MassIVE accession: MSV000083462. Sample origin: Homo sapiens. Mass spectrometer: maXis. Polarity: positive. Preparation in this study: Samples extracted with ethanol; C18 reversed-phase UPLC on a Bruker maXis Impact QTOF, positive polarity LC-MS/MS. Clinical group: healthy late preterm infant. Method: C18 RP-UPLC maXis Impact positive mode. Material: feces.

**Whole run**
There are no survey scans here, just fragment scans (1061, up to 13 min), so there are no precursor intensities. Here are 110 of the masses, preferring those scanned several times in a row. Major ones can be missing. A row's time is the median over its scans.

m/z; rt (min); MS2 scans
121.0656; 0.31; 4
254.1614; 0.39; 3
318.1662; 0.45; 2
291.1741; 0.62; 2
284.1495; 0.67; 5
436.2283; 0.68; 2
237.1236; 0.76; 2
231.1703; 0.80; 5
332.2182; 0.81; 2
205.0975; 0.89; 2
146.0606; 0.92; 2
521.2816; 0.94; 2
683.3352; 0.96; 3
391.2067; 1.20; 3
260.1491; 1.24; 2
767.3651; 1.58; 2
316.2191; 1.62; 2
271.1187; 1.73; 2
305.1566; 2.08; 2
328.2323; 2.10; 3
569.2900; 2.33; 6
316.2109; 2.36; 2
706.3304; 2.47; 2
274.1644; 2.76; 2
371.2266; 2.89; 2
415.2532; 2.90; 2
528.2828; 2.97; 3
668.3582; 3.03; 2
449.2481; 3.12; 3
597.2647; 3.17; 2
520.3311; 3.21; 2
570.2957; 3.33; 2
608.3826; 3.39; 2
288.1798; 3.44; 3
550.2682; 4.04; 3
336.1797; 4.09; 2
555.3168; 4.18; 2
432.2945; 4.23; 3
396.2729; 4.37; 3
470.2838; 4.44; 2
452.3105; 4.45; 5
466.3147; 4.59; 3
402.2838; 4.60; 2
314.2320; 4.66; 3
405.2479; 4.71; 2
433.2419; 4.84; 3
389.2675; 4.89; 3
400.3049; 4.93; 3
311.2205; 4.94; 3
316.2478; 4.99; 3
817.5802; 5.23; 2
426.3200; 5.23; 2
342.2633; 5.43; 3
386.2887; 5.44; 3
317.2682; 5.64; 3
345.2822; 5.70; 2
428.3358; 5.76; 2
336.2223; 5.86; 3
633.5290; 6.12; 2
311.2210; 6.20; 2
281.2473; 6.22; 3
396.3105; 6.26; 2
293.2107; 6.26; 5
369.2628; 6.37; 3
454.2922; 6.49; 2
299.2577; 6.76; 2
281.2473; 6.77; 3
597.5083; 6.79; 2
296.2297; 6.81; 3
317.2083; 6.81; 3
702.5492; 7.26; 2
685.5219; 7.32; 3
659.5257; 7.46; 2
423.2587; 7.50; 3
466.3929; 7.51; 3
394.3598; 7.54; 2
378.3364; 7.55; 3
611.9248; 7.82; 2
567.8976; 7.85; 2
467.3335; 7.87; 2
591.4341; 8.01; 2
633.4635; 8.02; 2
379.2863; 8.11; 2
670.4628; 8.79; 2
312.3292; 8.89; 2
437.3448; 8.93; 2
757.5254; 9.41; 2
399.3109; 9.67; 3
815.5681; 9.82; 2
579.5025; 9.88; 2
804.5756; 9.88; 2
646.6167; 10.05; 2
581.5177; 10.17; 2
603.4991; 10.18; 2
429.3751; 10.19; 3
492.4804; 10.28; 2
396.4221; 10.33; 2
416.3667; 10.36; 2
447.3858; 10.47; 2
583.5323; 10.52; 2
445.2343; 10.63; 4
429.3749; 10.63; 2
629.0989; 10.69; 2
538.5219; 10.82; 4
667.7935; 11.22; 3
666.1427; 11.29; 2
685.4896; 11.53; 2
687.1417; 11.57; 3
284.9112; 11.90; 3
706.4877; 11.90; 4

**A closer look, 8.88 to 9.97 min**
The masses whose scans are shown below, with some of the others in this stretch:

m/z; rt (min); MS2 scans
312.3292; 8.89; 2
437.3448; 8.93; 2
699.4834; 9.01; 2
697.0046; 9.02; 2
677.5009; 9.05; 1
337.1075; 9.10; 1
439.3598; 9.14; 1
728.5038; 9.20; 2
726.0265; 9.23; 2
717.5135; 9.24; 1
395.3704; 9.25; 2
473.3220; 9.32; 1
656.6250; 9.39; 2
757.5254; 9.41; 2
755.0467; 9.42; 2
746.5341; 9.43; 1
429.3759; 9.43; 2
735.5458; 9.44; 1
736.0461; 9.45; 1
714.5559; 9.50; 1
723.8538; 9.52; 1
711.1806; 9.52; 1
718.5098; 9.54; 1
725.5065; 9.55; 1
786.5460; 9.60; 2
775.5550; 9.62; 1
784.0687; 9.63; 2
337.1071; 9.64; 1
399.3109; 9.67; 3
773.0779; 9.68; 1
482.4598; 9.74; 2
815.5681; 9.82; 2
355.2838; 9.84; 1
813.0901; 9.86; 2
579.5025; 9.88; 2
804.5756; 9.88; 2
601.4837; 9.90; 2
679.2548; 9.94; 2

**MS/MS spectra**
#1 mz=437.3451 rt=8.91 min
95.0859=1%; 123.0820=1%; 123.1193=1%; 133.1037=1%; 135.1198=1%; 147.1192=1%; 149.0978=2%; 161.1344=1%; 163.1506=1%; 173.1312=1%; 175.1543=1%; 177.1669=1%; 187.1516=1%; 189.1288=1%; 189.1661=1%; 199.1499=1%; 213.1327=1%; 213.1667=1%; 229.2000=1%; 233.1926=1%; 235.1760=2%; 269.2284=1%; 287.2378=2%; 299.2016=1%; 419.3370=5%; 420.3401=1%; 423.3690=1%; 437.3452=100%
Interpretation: Mass differences fit H2O to 419.3370. By mass alone: 123.0820 C8H11O+, 95.0859 C7H11+. No formula scored well. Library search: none.

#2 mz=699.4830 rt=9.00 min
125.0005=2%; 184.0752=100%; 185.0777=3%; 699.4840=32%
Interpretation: A weak lead: PC 30:4, C38H68NO8P, [M+H]+. The selected precursor is its M+1 isotope peak.

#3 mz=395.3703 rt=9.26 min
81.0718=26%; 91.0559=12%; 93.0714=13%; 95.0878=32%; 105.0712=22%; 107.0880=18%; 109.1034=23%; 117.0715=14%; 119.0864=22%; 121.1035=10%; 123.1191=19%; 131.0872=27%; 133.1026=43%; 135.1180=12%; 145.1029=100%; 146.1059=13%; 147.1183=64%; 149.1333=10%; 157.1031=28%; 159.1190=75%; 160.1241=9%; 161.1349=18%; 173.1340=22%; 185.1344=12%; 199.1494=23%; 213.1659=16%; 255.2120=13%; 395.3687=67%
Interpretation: By mass alone: 173.1340 C13H17+, 149.1333 C11H17+, 147.1183 C11H15+, 135.1180 C10H15+, 133.1026 C10H13+, 119.0864 C9H11+, 105.0712 C8H9+. No formula scored well. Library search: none.

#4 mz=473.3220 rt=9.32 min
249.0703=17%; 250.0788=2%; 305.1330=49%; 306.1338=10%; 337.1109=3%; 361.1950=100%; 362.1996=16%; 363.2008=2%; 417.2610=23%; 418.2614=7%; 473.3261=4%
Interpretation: Ion C29H46O3P+, likely [M+H]+ of C29H45O3P; structure open.
Ranked candidates for C29H45O3P [M+H]+:
- CC(C)(C)c1ccc(OP(C)(=O)Oc2ccc(C(C)(C)C)cc2C(C)(C)C)c(C(C)(C)C)c1: 25%
- bis(2,4-ditert-butylphenyl) methyl phosphite, COP(Oc1ccc(C(C)(C)C)cc1C(C)(C)C)Oc1ccc(C(C)(C)C)cc1C(C)(C)C: 14%
- Cc1cc(C(C)(C)C)c(OP(O)Oc2ccc(C(C)(C)C)cc2C(C)(C)C)c(C(C)(C)C)c1: 11%
- something else: 50%
Assigned peaks:
- 305.1330 C17H22O3P+
- 361.1950 C21H30O3P+

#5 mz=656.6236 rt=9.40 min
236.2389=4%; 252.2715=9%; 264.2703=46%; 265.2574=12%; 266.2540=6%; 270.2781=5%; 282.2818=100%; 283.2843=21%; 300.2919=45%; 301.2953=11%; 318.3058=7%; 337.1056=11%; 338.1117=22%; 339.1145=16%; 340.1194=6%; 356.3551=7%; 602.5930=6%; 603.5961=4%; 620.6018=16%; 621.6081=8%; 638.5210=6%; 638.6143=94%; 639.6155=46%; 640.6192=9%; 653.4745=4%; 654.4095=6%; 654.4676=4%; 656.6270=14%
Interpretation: Ion C40H82NO5+, likely [M+H]+ of C40H81NO5; structure open.
Assigned peaks:
- 236.2389 C16H30N+
- 264.2703 C18H34N+
- 270.2781 C17H36NO+
- 282.2818 C18H36NO+
- 300.2919 C18H38NO2+
- 356.3551 C22H46NO2+
- 602.5930 C40H76NO2+ (3 H2O lost)
- 620.6018 C40H78NO3+ (2 H2O lost)
- 638.6143 C40H80NO4+ (H2O lost)
- 656.6270 C40H82NO5+ (precursor)

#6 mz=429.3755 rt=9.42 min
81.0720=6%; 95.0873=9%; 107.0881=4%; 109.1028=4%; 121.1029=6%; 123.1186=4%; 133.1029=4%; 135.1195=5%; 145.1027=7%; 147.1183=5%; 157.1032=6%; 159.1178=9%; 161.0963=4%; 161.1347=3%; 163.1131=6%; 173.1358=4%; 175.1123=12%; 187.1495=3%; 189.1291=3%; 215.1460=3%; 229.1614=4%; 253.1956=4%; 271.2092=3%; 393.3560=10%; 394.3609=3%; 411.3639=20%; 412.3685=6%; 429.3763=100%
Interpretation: The ion is C29H49O2+. A better scan would help confirm this.

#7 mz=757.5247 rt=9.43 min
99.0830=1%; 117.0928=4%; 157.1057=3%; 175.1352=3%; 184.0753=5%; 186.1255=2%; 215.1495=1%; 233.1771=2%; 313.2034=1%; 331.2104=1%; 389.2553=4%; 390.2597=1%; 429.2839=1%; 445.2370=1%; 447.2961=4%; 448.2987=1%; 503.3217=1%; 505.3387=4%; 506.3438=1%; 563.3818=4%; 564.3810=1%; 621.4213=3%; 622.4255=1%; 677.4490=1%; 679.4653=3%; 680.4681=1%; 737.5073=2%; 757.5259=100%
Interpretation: Tentative composition C42H75N2NaO6P+. Another ion of the same compound would help confirm this.
Assigned peaks:
- 184.0753 C12H10NO+
- 186.1255 C11H17NNa+
- 429.2839 C20H43N2NaO4P+
- 447.2961 C20H45N2NaO5P+
- 503.3217 C23H49N2NaO6P+
- 757.5259 C42H75N2NaO6P+ (precursor)

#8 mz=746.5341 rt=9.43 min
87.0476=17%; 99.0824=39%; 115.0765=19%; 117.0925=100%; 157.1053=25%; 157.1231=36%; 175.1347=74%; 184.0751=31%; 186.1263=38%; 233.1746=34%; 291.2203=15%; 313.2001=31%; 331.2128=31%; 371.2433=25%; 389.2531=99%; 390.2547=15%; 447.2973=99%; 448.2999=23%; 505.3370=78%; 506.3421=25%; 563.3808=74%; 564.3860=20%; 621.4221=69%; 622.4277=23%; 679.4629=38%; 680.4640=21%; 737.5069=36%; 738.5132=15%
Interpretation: By mass alone: 117.0925 C6H13O2+, 115.0765 C6H11O2+. No formula scored well. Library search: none.

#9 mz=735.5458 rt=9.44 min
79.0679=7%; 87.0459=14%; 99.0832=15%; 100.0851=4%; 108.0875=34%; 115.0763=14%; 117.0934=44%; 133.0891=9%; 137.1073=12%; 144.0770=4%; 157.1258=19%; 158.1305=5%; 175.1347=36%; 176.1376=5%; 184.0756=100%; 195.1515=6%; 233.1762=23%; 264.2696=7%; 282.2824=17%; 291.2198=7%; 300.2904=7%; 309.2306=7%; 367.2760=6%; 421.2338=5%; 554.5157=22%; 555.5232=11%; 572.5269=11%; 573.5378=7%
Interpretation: Tentative composition C42H76N2O6P+. A better scan would help confirm this.

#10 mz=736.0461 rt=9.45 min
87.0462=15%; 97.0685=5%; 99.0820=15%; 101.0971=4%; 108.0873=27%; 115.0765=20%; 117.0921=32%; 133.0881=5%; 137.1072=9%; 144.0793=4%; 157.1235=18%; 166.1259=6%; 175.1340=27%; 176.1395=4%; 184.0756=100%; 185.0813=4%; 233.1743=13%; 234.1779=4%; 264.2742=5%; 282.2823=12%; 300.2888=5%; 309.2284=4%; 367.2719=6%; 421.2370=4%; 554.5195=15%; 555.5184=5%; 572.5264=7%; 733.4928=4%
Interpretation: By mass alone: 157.1235 C9H17O2+, 117.0921 C6H13O2+, 115.0765 C6H11O2+, 99.0820 C6H11O+. No formula scored well. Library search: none.

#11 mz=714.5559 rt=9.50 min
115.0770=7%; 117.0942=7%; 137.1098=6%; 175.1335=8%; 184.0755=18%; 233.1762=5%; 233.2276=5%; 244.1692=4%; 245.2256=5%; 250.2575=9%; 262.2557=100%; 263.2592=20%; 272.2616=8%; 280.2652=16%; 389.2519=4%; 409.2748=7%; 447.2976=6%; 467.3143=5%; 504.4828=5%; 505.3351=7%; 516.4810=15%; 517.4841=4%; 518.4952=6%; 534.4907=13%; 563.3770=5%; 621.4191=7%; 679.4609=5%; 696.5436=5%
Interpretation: A weak lead: HexCer 34:2;O3, C40H75NO9, [M+H]+.
Assigned peaks:
- 175.1335 C9H19O3+
- 184.0755 C12H10NO+
- 233.1762 C12H25O4+
- 233.2276 C17H29+
- 244.1692 C16H22NO+
- 245.2256 C18H29+
- 262.2557 C18H32N+
- 280.2652 C18H34NO+
- 389.2519 C20H37O7+
- 447.2976 C23H43O8+
- 504.4828 C33H62NO2+
- 505.3351 C26H49O9+
- 516.4810 C34H62NO2+
- 518.4952 C34H64NO2+
- 534.4907 C34H64NO3+
- 696.5436 C40H74NO8+ (H2O lost)

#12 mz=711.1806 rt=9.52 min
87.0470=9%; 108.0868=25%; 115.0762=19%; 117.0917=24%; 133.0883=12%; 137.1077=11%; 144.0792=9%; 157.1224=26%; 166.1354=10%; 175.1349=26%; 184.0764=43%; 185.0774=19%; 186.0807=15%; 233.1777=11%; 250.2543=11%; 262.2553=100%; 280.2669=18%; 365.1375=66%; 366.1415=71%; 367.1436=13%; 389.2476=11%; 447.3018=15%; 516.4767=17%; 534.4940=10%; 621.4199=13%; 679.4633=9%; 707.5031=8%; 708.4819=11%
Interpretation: By mass alone: 137.1077 C8H13N2+. No formula scored well. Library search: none.

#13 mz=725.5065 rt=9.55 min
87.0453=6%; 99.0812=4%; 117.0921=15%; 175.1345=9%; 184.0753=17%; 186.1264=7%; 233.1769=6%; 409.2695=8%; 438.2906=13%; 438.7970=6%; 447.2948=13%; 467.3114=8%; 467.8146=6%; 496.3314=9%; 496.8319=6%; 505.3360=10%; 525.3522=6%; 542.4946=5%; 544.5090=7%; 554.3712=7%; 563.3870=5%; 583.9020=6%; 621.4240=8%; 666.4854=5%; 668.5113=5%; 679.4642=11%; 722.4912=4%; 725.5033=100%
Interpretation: Mass differences fit C2H6O to 679.4642. By mass alone: 117.0921 C6H13O2+, 87.0453 C4H7O2+. No formula scored well. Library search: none.

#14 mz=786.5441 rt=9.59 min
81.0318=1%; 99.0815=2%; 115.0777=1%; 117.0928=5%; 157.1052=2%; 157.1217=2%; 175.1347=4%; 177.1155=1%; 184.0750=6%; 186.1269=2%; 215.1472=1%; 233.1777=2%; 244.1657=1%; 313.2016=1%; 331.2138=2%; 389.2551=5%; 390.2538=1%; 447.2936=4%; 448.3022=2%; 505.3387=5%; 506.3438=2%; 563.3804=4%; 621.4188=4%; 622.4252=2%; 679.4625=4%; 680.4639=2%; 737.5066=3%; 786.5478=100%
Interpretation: Tentative composition C44H78NNaO7P+. Another ion of the same compound would help confirm this.

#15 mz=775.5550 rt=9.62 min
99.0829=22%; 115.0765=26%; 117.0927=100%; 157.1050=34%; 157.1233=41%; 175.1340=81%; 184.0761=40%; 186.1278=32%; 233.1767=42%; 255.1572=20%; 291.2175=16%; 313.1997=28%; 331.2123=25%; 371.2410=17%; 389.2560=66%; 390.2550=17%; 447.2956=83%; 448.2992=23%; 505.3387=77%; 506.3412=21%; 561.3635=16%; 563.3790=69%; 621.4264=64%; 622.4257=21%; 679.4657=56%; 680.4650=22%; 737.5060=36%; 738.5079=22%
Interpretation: By mass alone: 157.1233 C9H17O2+, 115.0765 C6H11O2+. No formula scored well. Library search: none.

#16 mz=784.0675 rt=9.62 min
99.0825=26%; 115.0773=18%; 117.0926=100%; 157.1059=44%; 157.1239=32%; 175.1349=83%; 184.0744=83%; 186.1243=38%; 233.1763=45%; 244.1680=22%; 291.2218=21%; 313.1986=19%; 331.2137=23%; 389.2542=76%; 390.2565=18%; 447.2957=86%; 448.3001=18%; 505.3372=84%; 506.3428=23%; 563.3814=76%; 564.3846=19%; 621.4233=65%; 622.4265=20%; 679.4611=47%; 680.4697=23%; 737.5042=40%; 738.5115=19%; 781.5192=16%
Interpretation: By mass alone: 157.1239 C9H17O2+, 117.0926 C6H13O2+. No formula scored well. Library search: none.

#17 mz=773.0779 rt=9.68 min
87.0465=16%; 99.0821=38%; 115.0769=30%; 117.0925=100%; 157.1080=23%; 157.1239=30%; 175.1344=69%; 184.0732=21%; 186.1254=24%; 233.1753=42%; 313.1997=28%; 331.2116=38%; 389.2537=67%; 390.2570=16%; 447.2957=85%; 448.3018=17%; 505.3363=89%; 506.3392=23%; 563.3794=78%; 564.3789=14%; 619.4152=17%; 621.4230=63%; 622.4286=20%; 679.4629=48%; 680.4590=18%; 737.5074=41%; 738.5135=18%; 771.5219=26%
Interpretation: By mass alone: 157.1239 C9H17O2+, 117.0925 C6H13O2+, 115.0769 C6H11O2+. No formula scored well. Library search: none.

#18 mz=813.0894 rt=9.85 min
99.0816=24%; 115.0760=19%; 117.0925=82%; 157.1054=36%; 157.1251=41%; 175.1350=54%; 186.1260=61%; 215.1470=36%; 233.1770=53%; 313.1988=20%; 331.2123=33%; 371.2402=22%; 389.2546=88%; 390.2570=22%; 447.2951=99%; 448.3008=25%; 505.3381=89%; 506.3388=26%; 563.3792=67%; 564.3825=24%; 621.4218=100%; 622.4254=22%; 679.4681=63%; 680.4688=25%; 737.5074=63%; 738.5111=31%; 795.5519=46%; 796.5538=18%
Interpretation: By mass alone: 117.0925 C6H13O2+, 99.0816 C6H11O+. No formula scored well. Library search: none.

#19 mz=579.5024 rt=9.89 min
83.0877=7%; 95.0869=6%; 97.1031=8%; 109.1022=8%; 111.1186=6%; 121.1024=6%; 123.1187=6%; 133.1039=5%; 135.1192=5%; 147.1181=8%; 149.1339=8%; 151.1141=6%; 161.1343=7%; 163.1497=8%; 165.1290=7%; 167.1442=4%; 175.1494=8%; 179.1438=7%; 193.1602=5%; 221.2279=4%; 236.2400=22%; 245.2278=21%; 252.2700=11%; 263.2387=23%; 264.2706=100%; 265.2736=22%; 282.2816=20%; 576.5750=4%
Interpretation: Tentative composition C36H67O5+. A better scan would help confirm this. Some main peaks are unassigned, so the spectrum may be mixed.

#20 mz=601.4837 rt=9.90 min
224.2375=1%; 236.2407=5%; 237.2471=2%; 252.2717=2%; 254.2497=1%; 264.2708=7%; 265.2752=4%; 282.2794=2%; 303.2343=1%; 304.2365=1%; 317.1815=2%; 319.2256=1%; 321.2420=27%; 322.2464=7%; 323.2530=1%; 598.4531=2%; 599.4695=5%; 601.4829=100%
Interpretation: Tentative composition C36H66NaO5+. A better scan would help confirm this.

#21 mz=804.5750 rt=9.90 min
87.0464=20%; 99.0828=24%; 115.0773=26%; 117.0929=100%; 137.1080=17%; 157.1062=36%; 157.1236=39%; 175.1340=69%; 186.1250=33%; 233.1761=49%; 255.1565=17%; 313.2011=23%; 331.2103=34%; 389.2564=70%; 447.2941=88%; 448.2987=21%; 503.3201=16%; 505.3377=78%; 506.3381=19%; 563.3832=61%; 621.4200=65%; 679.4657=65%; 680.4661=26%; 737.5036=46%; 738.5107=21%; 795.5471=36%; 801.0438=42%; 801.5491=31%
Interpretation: By mass alone: 157.1236 C9H17O2+, 137.1080 C8H13N2+. No formula scored well. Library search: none.

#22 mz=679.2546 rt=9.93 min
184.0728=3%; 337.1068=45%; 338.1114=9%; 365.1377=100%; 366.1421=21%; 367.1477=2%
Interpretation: Candidate ion formulas, none certain: C40H39O10+, score 0.17; C33H43O15+, score 0.12. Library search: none.

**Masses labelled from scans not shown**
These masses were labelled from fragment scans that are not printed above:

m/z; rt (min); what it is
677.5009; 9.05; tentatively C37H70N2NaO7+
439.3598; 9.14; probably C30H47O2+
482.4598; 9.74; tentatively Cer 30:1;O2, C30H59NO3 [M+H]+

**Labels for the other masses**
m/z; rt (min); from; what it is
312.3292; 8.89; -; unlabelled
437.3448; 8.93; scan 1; unlabelled
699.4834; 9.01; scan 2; perhaps an isotope peak of C38H69NO8P+
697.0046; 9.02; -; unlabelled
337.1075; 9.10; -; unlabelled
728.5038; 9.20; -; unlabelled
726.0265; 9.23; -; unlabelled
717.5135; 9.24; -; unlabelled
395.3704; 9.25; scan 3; unlabelled
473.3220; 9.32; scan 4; probably C29H45O3P [M+H]+
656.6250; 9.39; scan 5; probably C40H81NO5 [M+H]+
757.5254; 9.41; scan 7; tentatively C42H75N2NaO6P+
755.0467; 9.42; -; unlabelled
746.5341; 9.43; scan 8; unlabelled
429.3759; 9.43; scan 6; probably C29H49O2+
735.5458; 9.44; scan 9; tentatively C42H76N2O6P+
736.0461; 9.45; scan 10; unlabelled
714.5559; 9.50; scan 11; tentatively HexCer 34:2;O3, C40H75NO9 [M+H]+
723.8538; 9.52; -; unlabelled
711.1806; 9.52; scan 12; unlabelled
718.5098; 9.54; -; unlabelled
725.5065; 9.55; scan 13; unlabelled
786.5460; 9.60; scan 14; tentatively C44H78NNaO7P+
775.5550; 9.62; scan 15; unlabelled
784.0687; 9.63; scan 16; unlabelled
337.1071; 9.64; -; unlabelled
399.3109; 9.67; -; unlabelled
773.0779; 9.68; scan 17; unlabelled
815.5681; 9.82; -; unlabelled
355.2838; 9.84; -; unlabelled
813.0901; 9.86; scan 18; unlabelled
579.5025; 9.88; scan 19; tentatively C36H67O5+ (the spectrum may be mixed)
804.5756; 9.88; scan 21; unlabelled
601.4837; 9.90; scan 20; tentatively C36H66NaO5+
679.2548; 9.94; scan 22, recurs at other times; unlabelled (perhaps background, or a peak's tail)